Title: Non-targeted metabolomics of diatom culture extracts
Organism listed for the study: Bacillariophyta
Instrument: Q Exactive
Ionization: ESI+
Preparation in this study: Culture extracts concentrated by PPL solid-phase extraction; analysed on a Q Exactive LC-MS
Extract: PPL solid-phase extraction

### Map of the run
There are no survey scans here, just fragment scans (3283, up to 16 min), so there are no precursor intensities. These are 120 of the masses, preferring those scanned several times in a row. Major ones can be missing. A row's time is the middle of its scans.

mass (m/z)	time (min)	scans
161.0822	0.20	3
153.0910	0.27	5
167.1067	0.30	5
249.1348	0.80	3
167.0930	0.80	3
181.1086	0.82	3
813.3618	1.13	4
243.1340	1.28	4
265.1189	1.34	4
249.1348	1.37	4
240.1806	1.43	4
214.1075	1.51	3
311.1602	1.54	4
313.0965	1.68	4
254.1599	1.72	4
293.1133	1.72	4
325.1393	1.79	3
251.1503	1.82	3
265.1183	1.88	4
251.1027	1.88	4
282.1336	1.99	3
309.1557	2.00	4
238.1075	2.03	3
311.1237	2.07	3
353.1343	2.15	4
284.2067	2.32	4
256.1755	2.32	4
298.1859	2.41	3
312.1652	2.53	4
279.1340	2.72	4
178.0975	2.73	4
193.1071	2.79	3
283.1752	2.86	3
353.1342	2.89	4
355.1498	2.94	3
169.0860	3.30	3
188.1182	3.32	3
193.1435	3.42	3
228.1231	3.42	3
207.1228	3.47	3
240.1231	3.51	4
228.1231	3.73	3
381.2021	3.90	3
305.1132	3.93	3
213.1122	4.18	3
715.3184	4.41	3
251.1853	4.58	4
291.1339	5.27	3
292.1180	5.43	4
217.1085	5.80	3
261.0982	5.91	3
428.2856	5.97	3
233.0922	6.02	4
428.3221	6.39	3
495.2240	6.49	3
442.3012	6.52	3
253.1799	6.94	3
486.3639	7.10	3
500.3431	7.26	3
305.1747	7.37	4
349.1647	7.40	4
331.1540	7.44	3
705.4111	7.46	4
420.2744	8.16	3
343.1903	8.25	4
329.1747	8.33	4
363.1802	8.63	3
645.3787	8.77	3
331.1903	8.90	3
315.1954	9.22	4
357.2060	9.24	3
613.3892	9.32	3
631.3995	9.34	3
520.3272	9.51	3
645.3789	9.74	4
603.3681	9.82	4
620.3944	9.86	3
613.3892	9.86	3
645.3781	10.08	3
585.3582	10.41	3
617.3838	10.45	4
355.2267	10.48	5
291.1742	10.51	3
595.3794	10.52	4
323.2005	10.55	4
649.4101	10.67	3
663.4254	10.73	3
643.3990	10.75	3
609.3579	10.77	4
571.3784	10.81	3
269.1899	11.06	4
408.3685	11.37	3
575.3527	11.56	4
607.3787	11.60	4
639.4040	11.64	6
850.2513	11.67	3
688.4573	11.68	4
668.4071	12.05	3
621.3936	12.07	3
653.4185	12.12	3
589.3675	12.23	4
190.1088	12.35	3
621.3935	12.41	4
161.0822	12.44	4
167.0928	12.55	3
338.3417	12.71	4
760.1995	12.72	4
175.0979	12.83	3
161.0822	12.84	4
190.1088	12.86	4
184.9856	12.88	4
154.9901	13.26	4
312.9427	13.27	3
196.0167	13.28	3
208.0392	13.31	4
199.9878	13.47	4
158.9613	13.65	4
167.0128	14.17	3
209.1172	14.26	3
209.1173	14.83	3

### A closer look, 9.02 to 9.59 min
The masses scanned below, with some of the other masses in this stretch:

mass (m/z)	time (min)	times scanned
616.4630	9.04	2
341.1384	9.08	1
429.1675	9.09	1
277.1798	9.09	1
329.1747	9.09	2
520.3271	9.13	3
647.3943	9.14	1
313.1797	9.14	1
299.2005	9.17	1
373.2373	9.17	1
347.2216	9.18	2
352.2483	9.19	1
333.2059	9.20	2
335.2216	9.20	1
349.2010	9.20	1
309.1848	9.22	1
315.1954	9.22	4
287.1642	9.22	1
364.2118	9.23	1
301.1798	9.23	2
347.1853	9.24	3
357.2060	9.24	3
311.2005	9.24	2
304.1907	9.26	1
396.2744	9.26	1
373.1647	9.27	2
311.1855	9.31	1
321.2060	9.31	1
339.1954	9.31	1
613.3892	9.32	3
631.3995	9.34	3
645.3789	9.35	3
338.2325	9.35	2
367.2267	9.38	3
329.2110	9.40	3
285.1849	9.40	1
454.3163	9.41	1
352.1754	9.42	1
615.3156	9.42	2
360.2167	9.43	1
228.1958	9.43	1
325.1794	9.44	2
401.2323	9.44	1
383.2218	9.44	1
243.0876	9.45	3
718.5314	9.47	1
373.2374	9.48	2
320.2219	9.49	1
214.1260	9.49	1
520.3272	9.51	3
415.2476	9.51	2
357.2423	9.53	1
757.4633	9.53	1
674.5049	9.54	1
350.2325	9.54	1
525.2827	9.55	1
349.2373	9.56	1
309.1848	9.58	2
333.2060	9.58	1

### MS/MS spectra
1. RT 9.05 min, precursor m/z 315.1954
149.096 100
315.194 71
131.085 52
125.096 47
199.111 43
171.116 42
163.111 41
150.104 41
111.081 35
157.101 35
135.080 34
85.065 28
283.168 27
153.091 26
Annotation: Ion C20H27O3+, likely [M+H]+ of C20H26O3; structure open.
Peaks: 315.194 C20H27O3+ (precursor) | 199.111 C14H15O+ | 171.116 C13H15+ | 163.111 C11H15O+ | 157.101 C12H13+ | 153.091 C9H13O2+ | 150.104 C10H14O+• | 131.085 C10H11+ | 125.096 C8H13O+ | 111.081 C7H11O+ | 85.065 C5H9O+

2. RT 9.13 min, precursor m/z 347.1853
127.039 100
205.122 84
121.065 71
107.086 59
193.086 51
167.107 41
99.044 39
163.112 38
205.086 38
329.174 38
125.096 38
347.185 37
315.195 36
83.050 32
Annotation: Ion formula C20H27O5+; adduct and structure open.
Peaks: 347.185 C20H27O5+ (precursor) | 329.174 C20H25O4+ loss of H2O | 205.122 C13H17O2+ | 205.086 C12H13O3+ | 193.086 C11H13O3+ | 167.107 C10H15O2+ | 163.112 C11H15O+ | 127.039 C6H7O3+ | 125.096 C8H13O+ | 121.065 C8H9O+ | 107.086 C8H11+ | 99.044 C5H7O2+ | 83.050 C5H7O+

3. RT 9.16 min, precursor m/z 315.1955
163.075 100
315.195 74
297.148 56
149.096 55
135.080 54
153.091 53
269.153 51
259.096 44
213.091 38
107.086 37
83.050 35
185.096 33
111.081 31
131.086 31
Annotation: Ion formula C20H27O3+; adduct and structure open.
Peaks: 315.195 C20H27O3+ (precursor) | 269.153 C18H21O2+ loss of C2H6O | 213.091 C14H13O2+ | 185.096 C13H13O+ | 163.075 C10H11O2+ | 153.091 C9H13O2+ | 131.086 C10H11+ | 111.081 C7H11O+ | 107.086 C8H11+ | 83.050 C5H7O+

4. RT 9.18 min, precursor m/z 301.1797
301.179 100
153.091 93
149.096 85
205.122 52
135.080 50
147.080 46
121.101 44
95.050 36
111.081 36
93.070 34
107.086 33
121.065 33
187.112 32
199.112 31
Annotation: Ion formula C19H25O3+; adduct and structure open.
Peaks: 301.179 C19H25O3+ (precursor) | 205.122 C13H17O2+ loss of C6H8O | 199.112 C14H15O+ | 187.112 C13H15O+ | 153.091 C9H13O2+ | 147.080 C10H11O+ | 121.065 C8H9O+ | 111.081 C7H11O+ | 107.086 C8H11+ | 95.050 C6H7O+ | 93.070 C7H9+

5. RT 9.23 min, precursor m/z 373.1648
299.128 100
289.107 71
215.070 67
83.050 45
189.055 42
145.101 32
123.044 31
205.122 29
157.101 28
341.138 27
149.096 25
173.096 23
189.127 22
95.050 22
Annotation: Best ion formula, uncertain: C21H25O6+.
Peaks: 341.138 C20H21O5+ loss of CH4O | 299.128 C18H19O4+ loss of C3H6O2 | 289.107 C16H17O5+ loss of C5H8O | 215.070 C13H11O3+ | 205.122 C13H17O2+ | 189.127 C13H17O+ | 189.055 C11H9O3+ | 173.096 C12H13O+ | 157.101 C12H13+ | 123.044 C7H7O2+ | 95.050 C6H7O+ | 83.050 C5H7O+

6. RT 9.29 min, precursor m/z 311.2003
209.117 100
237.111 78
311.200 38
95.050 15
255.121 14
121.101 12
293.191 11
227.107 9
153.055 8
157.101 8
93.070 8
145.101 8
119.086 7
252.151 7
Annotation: Best ion formula, uncertain: C21H27O2+. Much of the strong signal is not assigned to this ion.

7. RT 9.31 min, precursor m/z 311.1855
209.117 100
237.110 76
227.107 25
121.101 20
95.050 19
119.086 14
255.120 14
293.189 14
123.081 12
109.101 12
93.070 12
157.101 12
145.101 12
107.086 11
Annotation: Best ion formula, uncertain: C17H27O5+.
Peaks: 227.107 C15H15O2+ | 209.117 C12H17O3+ | 157.101 C12H13+ | 119.086 C9H11+ | 109.101 C8H13+ | 107.086 C8H11+ | 95.050 C6H7O+ | 93.070 C7H9+
Candidates for C17H26O5 [M+H]+, with the chance of each: Botrydial, CC(=O)OC1CC(C)C(C=O)C2(O)C1C(C)(C)CC2(C)C=O, p=0.06 | 10-dehydroxy dihydrobotrydialone, CC(=O)OC1CC(C)C2COC(=O)C3(C)CC(C)(C)C1C23O, p=0.05 | C=C1C(O)CC2CC3(C)C(OC(C)=O)CC(C)(CO)C3C12O, p=0.04 | something else, p=0.85

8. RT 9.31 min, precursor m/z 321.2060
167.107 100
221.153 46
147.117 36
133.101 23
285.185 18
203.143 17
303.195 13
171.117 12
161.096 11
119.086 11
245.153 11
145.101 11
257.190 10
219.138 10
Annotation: Ion C19H29O4+, likely [M+H]+ of C19H28O4; structure open.
Peaks: 303.195 C19H27O3+ loss of H2O | 285.185 C19H25O2+ loss of 2 H2O | 257.190 C18H25O+ loss of CH2O2 + H2O | 245.153 C16H21O2+ loss of C3H8O2 | 221.153 C14H21O2+ | 219.138 C14H19O2+ | 203.143 C14H19O+ | 171.117 C13H15+ | 167.107 C10H15O2+ | 161.096 C11H13O+ | 147.117 C11H15+ | 119.086 C9H11+

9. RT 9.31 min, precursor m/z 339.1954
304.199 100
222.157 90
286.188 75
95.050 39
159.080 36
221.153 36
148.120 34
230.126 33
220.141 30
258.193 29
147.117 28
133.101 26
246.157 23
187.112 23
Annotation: Ion formula C22H27O3+; adduct and structure open. This ion alone may not settle the call. Much of the strong signal is not assigned to this ion.

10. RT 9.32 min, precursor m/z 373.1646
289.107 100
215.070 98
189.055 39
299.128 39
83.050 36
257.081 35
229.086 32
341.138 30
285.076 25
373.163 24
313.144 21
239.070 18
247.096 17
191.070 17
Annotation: Best ion formula, uncertain: C21H25O6+.
Peaks: 373.163 C21H25O6+ (precursor) | 341.138 C20H21O5+ loss of CH4O | 313.144 C19H21O4+ loss of C2H4O2 | 299.128 C18H19O4+ loss of C3H6O2 | 289.107 C16H17O5+ loss of C5H8O | 285.076 C16H13O5+ loss of C5H12O | 257.081 C15H13O4+ | 247.096 C14H15O4+ | 239.070 C15H11O3+ | 229.086 C14H13O3+ | 215.070 C13H11O3+ | 191.070 C11H11O3+ | 189.055 C11H9O3+ | 83.050 C5H7O+

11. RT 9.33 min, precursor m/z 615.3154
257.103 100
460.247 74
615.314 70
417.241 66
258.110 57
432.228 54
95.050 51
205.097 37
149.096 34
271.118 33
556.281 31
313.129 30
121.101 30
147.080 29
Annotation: By mass alone: 95.050 C6H7O+. No confident formula. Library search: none.

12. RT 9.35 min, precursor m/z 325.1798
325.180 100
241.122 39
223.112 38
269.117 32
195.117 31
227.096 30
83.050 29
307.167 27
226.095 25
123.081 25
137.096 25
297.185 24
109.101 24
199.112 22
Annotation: Ion formula C21H25O3+; adduct and structure open.
Peaks: 325.180 C21H25O3+ (precursor) | 297.185 C20H25O2+ loss of CO | 269.117 C17H17O3+ loss of C4H8 | 241.122 C16H17O2+ loss of C5H8O | 223.112 C16H15O+ | 199.112 C14H15O+ | 195.117 C15H15+ | 137.096 C9H13O+ | 109.101 C8H13+ | 83.050 C5H7O+

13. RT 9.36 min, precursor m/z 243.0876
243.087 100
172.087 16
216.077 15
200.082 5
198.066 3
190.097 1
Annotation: lumichrome, C12H10N4O2, [M+H]+, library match (level 2). SMILES Cc1cc2nc3nc(O)nc(O)c3nc2cc1C.
Peaks: 243.087 C12H11N4O2+ (precursor) | 216.077 C11H10N3O2+ loss of HCN | 200.082 C11H10N3O+ loss of HNCO | 198.066 C11H8N3O+ loss of CH3NO | 172.087 C10H10N3+ loss of C2HNO2

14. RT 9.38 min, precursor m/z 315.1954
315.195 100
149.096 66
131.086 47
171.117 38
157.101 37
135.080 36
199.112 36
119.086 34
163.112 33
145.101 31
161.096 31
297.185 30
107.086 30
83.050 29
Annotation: Ion formula C20H27O3+; adduct and structure open.
Peaks: 315.195 C20H27O3+ (precursor) | 297.185 C20H25O2+ loss of H2O | 199.112 C14H15O+ | 171.117 C13H15+ | 163.112 C11H15O+ | 161.096 C11H13O+ | 157.101 C12H13+ | 131.086 C10H11+ | 119.086 C9H11+ | 107.086 C8H11+ | 83.050 C5H7O+

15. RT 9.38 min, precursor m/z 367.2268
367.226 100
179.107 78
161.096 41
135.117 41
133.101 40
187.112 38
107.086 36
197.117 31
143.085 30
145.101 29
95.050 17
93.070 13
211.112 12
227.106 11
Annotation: Ion formula C24H31O3+; adduct and structure open.
Peaks: 367.226 C24H31O3+ (precursor) | 227.106 C15H15O2+ | 211.112 C15H15O+ | 197.117 C11H17O3+ | 187.112 C13H15O+ | 179.107 C11H15O2+ | 161.096 C11H13O+ | 143.085 C11H11+ | 135.117 C10H15+ | 107.086 C8H11+ | 95.050 C6H7O+ | 93.070 C7H9+

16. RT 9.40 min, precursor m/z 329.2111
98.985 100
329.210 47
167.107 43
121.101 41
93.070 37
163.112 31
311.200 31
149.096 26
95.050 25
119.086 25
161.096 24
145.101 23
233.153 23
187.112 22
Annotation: Ion formula C21H29O3+; adduct and structure open.
Peaks: 329.210 C21H29O3+ (precursor) | 233.153 C15H21O2+ loss of C6H8O | 187.112 C13H15O+ | 167.107 C10H15O2+ | 163.112 C11H15O+ | 161.096 C11H13O+ | 119.086 C9H11+ | 95.050 C6H7O+ | 93.070 C7H9+

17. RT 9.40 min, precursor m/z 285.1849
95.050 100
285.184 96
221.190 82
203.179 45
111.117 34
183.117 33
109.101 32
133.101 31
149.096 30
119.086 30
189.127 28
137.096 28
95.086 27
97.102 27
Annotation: Ion formula C19H25O2+; adduct and structure open.
Peaks: 285.184 C19H25O2+ (precursor) | 203.179 C15H23+ loss of C4H2O2 | 189.127 C13H17O+ loss of C6H8O | 183.117 C14H15+ | 137.096 C9H13O+ | 119.086 C9H11+ | 111.117 C8H15+ | 109.101 C8H13+ | 97.102 C7H13+ | 95.086 C7H11+ | 95.050 C6H7O+

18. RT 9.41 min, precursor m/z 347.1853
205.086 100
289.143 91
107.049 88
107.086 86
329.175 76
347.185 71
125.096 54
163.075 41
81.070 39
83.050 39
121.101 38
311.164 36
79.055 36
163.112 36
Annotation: Ion formula C20H27O5+; adduct and structure open.
Peaks: 347.185 C20H27O5+ (precursor) | 329.175 C20H25O4+ loss of H2O | 311.164 C20H23O3+ loss of 2 H2O | 289.143 C17H21O4+ loss of C3H6O | 205.086 C12H13O3+ | 163.112 C11H15O+ | 163.075 C10H11O2+ | 125.096 C8H13O+ | 107.086 C8H11+ | 107.049 C7H7O+ | 83.050 C5H7O+ | 81.070 C6H9+ | 79.055 C6H7+

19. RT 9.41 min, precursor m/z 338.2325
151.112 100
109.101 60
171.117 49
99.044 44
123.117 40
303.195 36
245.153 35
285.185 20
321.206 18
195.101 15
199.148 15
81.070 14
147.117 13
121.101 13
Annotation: Comes out with scan 8, and the two masses fit one molecule, C19H28O4, as [M+H]+ there and [M+NH4]+ here. That would make the ion C19H32NO4+.
Peaks: 321.206 C19H29O4+ loss of NH3 | 303.195 C19H27O3+ loss of H2O + NH3 | 285.185 C19H25O2+ loss of 2 H2O + NH3 | 245.153 C16H21O2+ | 195.101 C11H15O3+ | 171.117 C13H15+ | 151.112 C10H15O+ | 147.117 C11H15+ | 123.117 C9H15+ | 109.101 C8H13+ | 99.044 C5H7O2+ | 81.070 C6H9+

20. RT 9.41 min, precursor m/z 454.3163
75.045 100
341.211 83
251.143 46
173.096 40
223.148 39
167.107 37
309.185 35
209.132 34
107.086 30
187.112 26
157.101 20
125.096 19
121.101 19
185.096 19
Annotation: Ion C25H44NO6+, likely [M+NH4]+ of C25H40O6; structure open.
Peaks: 341.211 C22H29O3+ | 223.148 C17H19+ | 209.132 C16H17+ | 187.112 C13H15O+ | 185.096 C13H13O+ | 173.096 C12H13O+ | 167.107 C10H15O2+ | 157.101 C12H13+ | 125.096 C8H13O+ | 107.086 C8H11+ | 75.045 C3H7O2+

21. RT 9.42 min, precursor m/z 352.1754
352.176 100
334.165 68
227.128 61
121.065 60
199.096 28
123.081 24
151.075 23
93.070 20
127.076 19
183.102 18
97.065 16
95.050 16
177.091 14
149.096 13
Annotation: Ion formula C18H26NO6+; adduct and structure open.
Peaks: 352.176 C18H26NO6+ (precursor) | 334.165 C18H24NO5+ loss of H2O | 227.128 C12H19O4+ | 199.096 C10H15O4+ | 183.102 C10H15O3+ | 177.091 C11H13O2+ | 151.075 C9H11O2+ | 127.076 C7H11O2+ | 121.065 C8H9O+ | 97.065 C6H9O+ | 95.050 C6H7O+ | 93.070 C7H9+

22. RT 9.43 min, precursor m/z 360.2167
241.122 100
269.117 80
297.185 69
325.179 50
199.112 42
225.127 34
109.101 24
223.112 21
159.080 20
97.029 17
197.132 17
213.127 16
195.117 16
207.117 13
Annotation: Ion C21H30NO4+, likely [M+NH4]+ of C21H26O4; structure open.
Peaks: 325.179 C21H25O3+ loss of H2O + NH3 | 297.185 C20H25O2+ loss of CH5NO2 | 241.122 C16H17O2+ | 225.127 C16H17O+ | 213.127 C15H17O+ | 199.112 C14H15O+ | 197.132 C15H17+ | 195.117 C15H15+ | 159.080 C11H11O+ | 109.101 C8H13+ | 97.029 C5H5O2+

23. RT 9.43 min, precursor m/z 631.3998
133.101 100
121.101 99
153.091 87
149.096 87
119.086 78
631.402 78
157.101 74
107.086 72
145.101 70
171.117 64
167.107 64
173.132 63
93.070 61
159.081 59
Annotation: Ion C40H55O6+, likely [M+H]+ of C40H54O6; structure open.
Peaks: 631.402 C40H55O6+ (precursor) | 173.132 C13H17+ | 171.117 C13H15+ | 167.107 C10H15O2+ | 159.081 C11H11O+ | 157.101 C12H13+ | 153.091 C9H13O2+ | 119.086 C9H11+ | 107.086 C8H11+ | 93.070 C7H9+

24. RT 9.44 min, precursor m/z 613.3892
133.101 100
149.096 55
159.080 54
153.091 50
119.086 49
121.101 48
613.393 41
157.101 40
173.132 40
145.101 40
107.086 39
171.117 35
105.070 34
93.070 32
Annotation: Comes out with scan 23, and the two masses fit one molecule, C40H54O6, as [M+H]+ there and [M+H-H2O]+ here. That would make the ion C40H53O5+.
Peaks: 613.393 C40H53O5+ (precursor) | 173.132 C13H17+ | 171.117 C13H15+ | 159.080 C11H11O+ | 157.101 C12H13+ | 153.091 C9H13O2+ | 119.086 C9H11+ | 107.086 C8H11+ | 105.070 C8H9+ | 93.070 C7H9+

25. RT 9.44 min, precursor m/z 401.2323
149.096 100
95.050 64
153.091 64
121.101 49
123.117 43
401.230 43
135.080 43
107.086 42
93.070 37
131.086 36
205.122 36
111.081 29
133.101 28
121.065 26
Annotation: Ion C24H33O5+, likely [M+H]+ of C24H32O5; structure open.
Peaks: 401.230 C24H33O5+ (precursor) | 205.122 C13H17O2+ | 153.091 C9H13O2+ | 131.086 C10H11+ | 123.117 C9H15+ | 121.065 C8H9O+ | 111.081 C7H11O+ | 107.086 C8H11+ | 95.050 C6H7O+ | 93.070 C7H9+

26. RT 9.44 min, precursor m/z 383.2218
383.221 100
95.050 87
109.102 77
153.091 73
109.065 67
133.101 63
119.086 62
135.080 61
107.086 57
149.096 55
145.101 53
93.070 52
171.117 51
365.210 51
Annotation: Ion formula C24H31O4+; adduct and structure open.
Peaks: 383.221 C24H31O4+ (precursor) | 171.117 C13H15+ | 153.091 C9H13O2+ | 119.086 C9H11+ | 109.102 C8H13+ | 109.065 C7H9O+ | 107.086 C8H11+ | 95.050 C6H7O+ | 93.070 C7H9+

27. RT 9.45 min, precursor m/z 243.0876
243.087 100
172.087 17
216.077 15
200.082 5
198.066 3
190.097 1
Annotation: Putatively lumichrome (C12H10N4O2, [M+H]+): Cc1cc2nc3nc(O)nc(O)c3nc2cc1C.
Peaks: 243.087 C12H11N4O2+ (precursor) | 216.077 C11H10N3O2+ loss of HCN | 200.082 C11H10N3O+ loss of HNCO | 198.066 C11H8N3O+ loss of CH3NO | 172.087 C10H10N3+ loss of C2HNO2

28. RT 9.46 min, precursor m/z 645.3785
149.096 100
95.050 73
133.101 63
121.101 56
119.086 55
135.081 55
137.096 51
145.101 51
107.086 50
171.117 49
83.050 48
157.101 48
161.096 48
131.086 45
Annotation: Best ion formula, uncertain: C40H53O7+.
Peaks: 171.117 C13H15+ | 161.096 C11H13O+ | 157.101 C12H13+ | 137.096 C9H13O+ | 131.086 C10H11+ | 119.086 C9H11+ | 107.086 C8H11+ | 95.050 C6H7O+ | 83.050 C5H7O+

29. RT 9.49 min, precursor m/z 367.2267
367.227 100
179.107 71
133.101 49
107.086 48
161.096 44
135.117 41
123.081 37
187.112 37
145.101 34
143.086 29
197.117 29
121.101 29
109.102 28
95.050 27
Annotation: Ion formula C24H31O3+; adduct and structure open.
Peaks: 367.227 C24H31O3+ (precursor) | 197.117 C11H17O3+ | 187.112 C13H15O+ | 179.107 C11H15O2+ | 161.096 C11H13O+ | 143.086 C11H11+ | 135.117 C10H15+ | 109.102 C8H13+ | 107.086 C8H11+ | 95.050 C6H7O+

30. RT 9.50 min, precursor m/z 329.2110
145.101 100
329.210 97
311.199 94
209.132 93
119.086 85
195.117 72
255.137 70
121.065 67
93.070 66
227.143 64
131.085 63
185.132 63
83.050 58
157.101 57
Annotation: Ion formula C21H29O3+; adduct and structure open.
Peaks: 329.210 C21H29O3+ (precursor) | 255.137 C17H19O2+ loss of C4H10O | 227.143 C16H19O+ | 209.132 C16H17+ | 195.117 C15H15+ | 185.132 C14H17+ | 157.101 C12H13+ | 131.085 C10H11+ | 121.065 C8H9O+ | 119.086 C9H11+ | 93.070 C7H9+ | 83.050 C5H7O+
Candidates for C21H28O3 [M+H]+, with the chance of each: CC(C=CC1=C(C)C(C=O)CCC1(C)C)=CC=CC(C)=CC(=O)O, p=0.19 | CC(C=CC=C(C)C=CC1=C(C)C(C=O)C(O)CC1(C)C)=CC=O, p=0.09 | CC(C=CC1=C(C)C(=O)C(=CO)CC1(C)C)=CC=CC(C)=CCO, p=0.08 | 11-Ketoprogesterone, CC(=O)C1CCC2C3CCC4=CC(=O)CCC4(C)C3C(=O)CC12C, p=0.06 | COC1(C)C=C(C)C(C=CC(C)=CC=CC(C)=CC(=O)O)C(C)=C1, p=0.03 | something else, p=0.55

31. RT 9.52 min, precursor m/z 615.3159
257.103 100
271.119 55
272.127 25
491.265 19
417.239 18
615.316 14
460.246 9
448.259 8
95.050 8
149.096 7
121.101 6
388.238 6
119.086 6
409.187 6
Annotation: By mass alone: 119.086 C9H11+, 95.050 C6H7O+. No confident formula. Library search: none.

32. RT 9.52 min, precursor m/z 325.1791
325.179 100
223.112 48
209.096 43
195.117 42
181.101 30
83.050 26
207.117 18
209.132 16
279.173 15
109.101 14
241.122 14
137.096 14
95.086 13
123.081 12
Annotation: Best ion formula, uncertain: C21H25O3+. A better scan would help confirm this.
Peaks: 325.179 C21H25O3+ (precursor) | 241.122 C16H17O2+ loss of C5H8O | 223.112 C16H15O+ | 209.132 C16H17+ | 209.096 C15H13O+ | 207.117 C16H15+ | 195.117 C15H15+ | 181.101 C14H13+ | 137.096 C9H13O+ | 109.101 C8H13+ | 95.086 C7H11+ | 83.050 C5H7O+

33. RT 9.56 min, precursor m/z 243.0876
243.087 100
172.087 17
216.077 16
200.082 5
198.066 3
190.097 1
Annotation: Level 2: lumichrome | C12H10N4O2 | [M+H]+ | Cc1cc2nc3nc(O)nc(O)c3nc2cc1C.
Peaks: 243.087 C12H11N4O2+ (precursor) | 216.077 C11H10N3O2+ loss of HCN | 200.082 C11H10N3O+ loss of HNCO | 198.066 C11H8N3O+ loss of CH3NO | 172.087 C10H10N3+ loss of C2HNO2

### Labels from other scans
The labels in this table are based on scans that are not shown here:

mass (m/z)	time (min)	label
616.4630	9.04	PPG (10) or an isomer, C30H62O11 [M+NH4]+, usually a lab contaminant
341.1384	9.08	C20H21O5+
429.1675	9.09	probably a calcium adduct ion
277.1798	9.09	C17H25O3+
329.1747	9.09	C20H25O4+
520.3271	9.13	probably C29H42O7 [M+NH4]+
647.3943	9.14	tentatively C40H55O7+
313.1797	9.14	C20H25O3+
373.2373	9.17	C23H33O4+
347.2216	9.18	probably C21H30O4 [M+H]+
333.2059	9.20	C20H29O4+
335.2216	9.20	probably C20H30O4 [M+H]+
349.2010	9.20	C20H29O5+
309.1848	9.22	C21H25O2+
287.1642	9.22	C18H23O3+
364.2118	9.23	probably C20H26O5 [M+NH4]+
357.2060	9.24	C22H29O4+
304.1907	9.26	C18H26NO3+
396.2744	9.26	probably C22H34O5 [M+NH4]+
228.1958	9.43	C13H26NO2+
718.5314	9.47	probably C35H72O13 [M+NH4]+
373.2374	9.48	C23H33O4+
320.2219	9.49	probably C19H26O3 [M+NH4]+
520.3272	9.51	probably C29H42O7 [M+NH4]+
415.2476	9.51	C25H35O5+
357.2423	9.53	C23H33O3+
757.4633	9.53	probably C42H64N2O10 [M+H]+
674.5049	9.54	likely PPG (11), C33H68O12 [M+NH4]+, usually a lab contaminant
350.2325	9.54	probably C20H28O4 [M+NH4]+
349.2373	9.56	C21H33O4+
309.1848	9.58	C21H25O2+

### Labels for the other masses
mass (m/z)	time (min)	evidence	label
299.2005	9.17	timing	probably [M+H-2H2O]+ of the molecule that gives 335.2216 (C20H30O4)
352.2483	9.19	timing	probably [M+NH4]+ of the molecule that gives 335.2216 (C20H30O4)
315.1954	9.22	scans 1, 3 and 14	probably C20H26O3 [M+H]+
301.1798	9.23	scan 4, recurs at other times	C19H25O3+ (perhaps background, or a peak's tail)
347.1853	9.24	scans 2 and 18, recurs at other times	C20H27O5+ (perhaps background, or a peak's tail)
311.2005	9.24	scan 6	tentatively C21H27O2+ (the spectrum may be mixed)
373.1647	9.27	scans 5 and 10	tentatively C21H25O6+
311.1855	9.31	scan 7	tentatively C17H27O5+
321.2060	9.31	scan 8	probably C19H28O4 [M+H]+
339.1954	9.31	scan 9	probably C22H27O3+ (the spectrum may be mixed)
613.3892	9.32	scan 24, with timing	probably [M+H-H2O]+ of the molecule that gives 631.3995 (C40H54O6)
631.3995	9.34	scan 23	probably C40H54O6 [M+H]+
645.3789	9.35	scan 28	tentatively C40H53O7+
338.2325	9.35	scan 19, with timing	probably [M+NH4]+ of the molecule that gives 321.2060 (C19H28O4)
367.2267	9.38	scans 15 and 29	C24H31O3+
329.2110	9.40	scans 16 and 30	C21H29O3+
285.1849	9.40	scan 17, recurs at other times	C19H25O2+ (perhaps background, or a peak's tail)
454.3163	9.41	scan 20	probably C25H40O6 [M+NH4]+
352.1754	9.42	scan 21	C18H26NO6+
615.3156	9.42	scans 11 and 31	not assigned
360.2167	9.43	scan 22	probably C21H26O4 [M+NH4]+
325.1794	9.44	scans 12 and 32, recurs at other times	C21H25O3+ (perhaps background, or a peak's tail)
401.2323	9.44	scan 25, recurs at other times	probably C24H32O5 [M+H]+ (perhaps background, or a peak's tail)
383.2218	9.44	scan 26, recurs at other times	C24H31O4+ (perhaps background, or a peak's tail)
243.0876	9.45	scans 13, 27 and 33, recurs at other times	putatively lumichrome, C12H10N4O2 [M+H]+ (perhaps background, or a peak's tail)
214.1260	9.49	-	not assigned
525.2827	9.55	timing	probably [M+Na]+ of the molecule that gives 520.3272 (C29H42O7)
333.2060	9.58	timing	probably [M+H]+ of the molecule that gives 350.2325 (C20H28O4)

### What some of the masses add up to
- At 9.20 min, 3 masses probably come from one molecule, C20H30O4: 335.2216 [M+H]+, 352.2483 [M+NH4]+ and 299.2005 [M+H-2H2O]+.
- At 9.31 min, 2 masses probably come from one molecule, C19H28O4: 321.2060 [M+H]+ and 338.2325 [M+NH4]+.
- At 9.34 min, 2 masses probably come from one molecule, C40H54O6: 631.3995 [M+H]+ and 613.3892 [M+H-H2O]+.
- At 9.51 min, 2 masses probably come from one molecule, C29H42O7: 520.3272 [M+NH4]+ and 525.2827 [M+Na]+.
- At 9.54 min, 2 masses probably come from one molecule, C20H28O4: 350.2325 [M+NH4]+ and 333.2060 [M+H]+.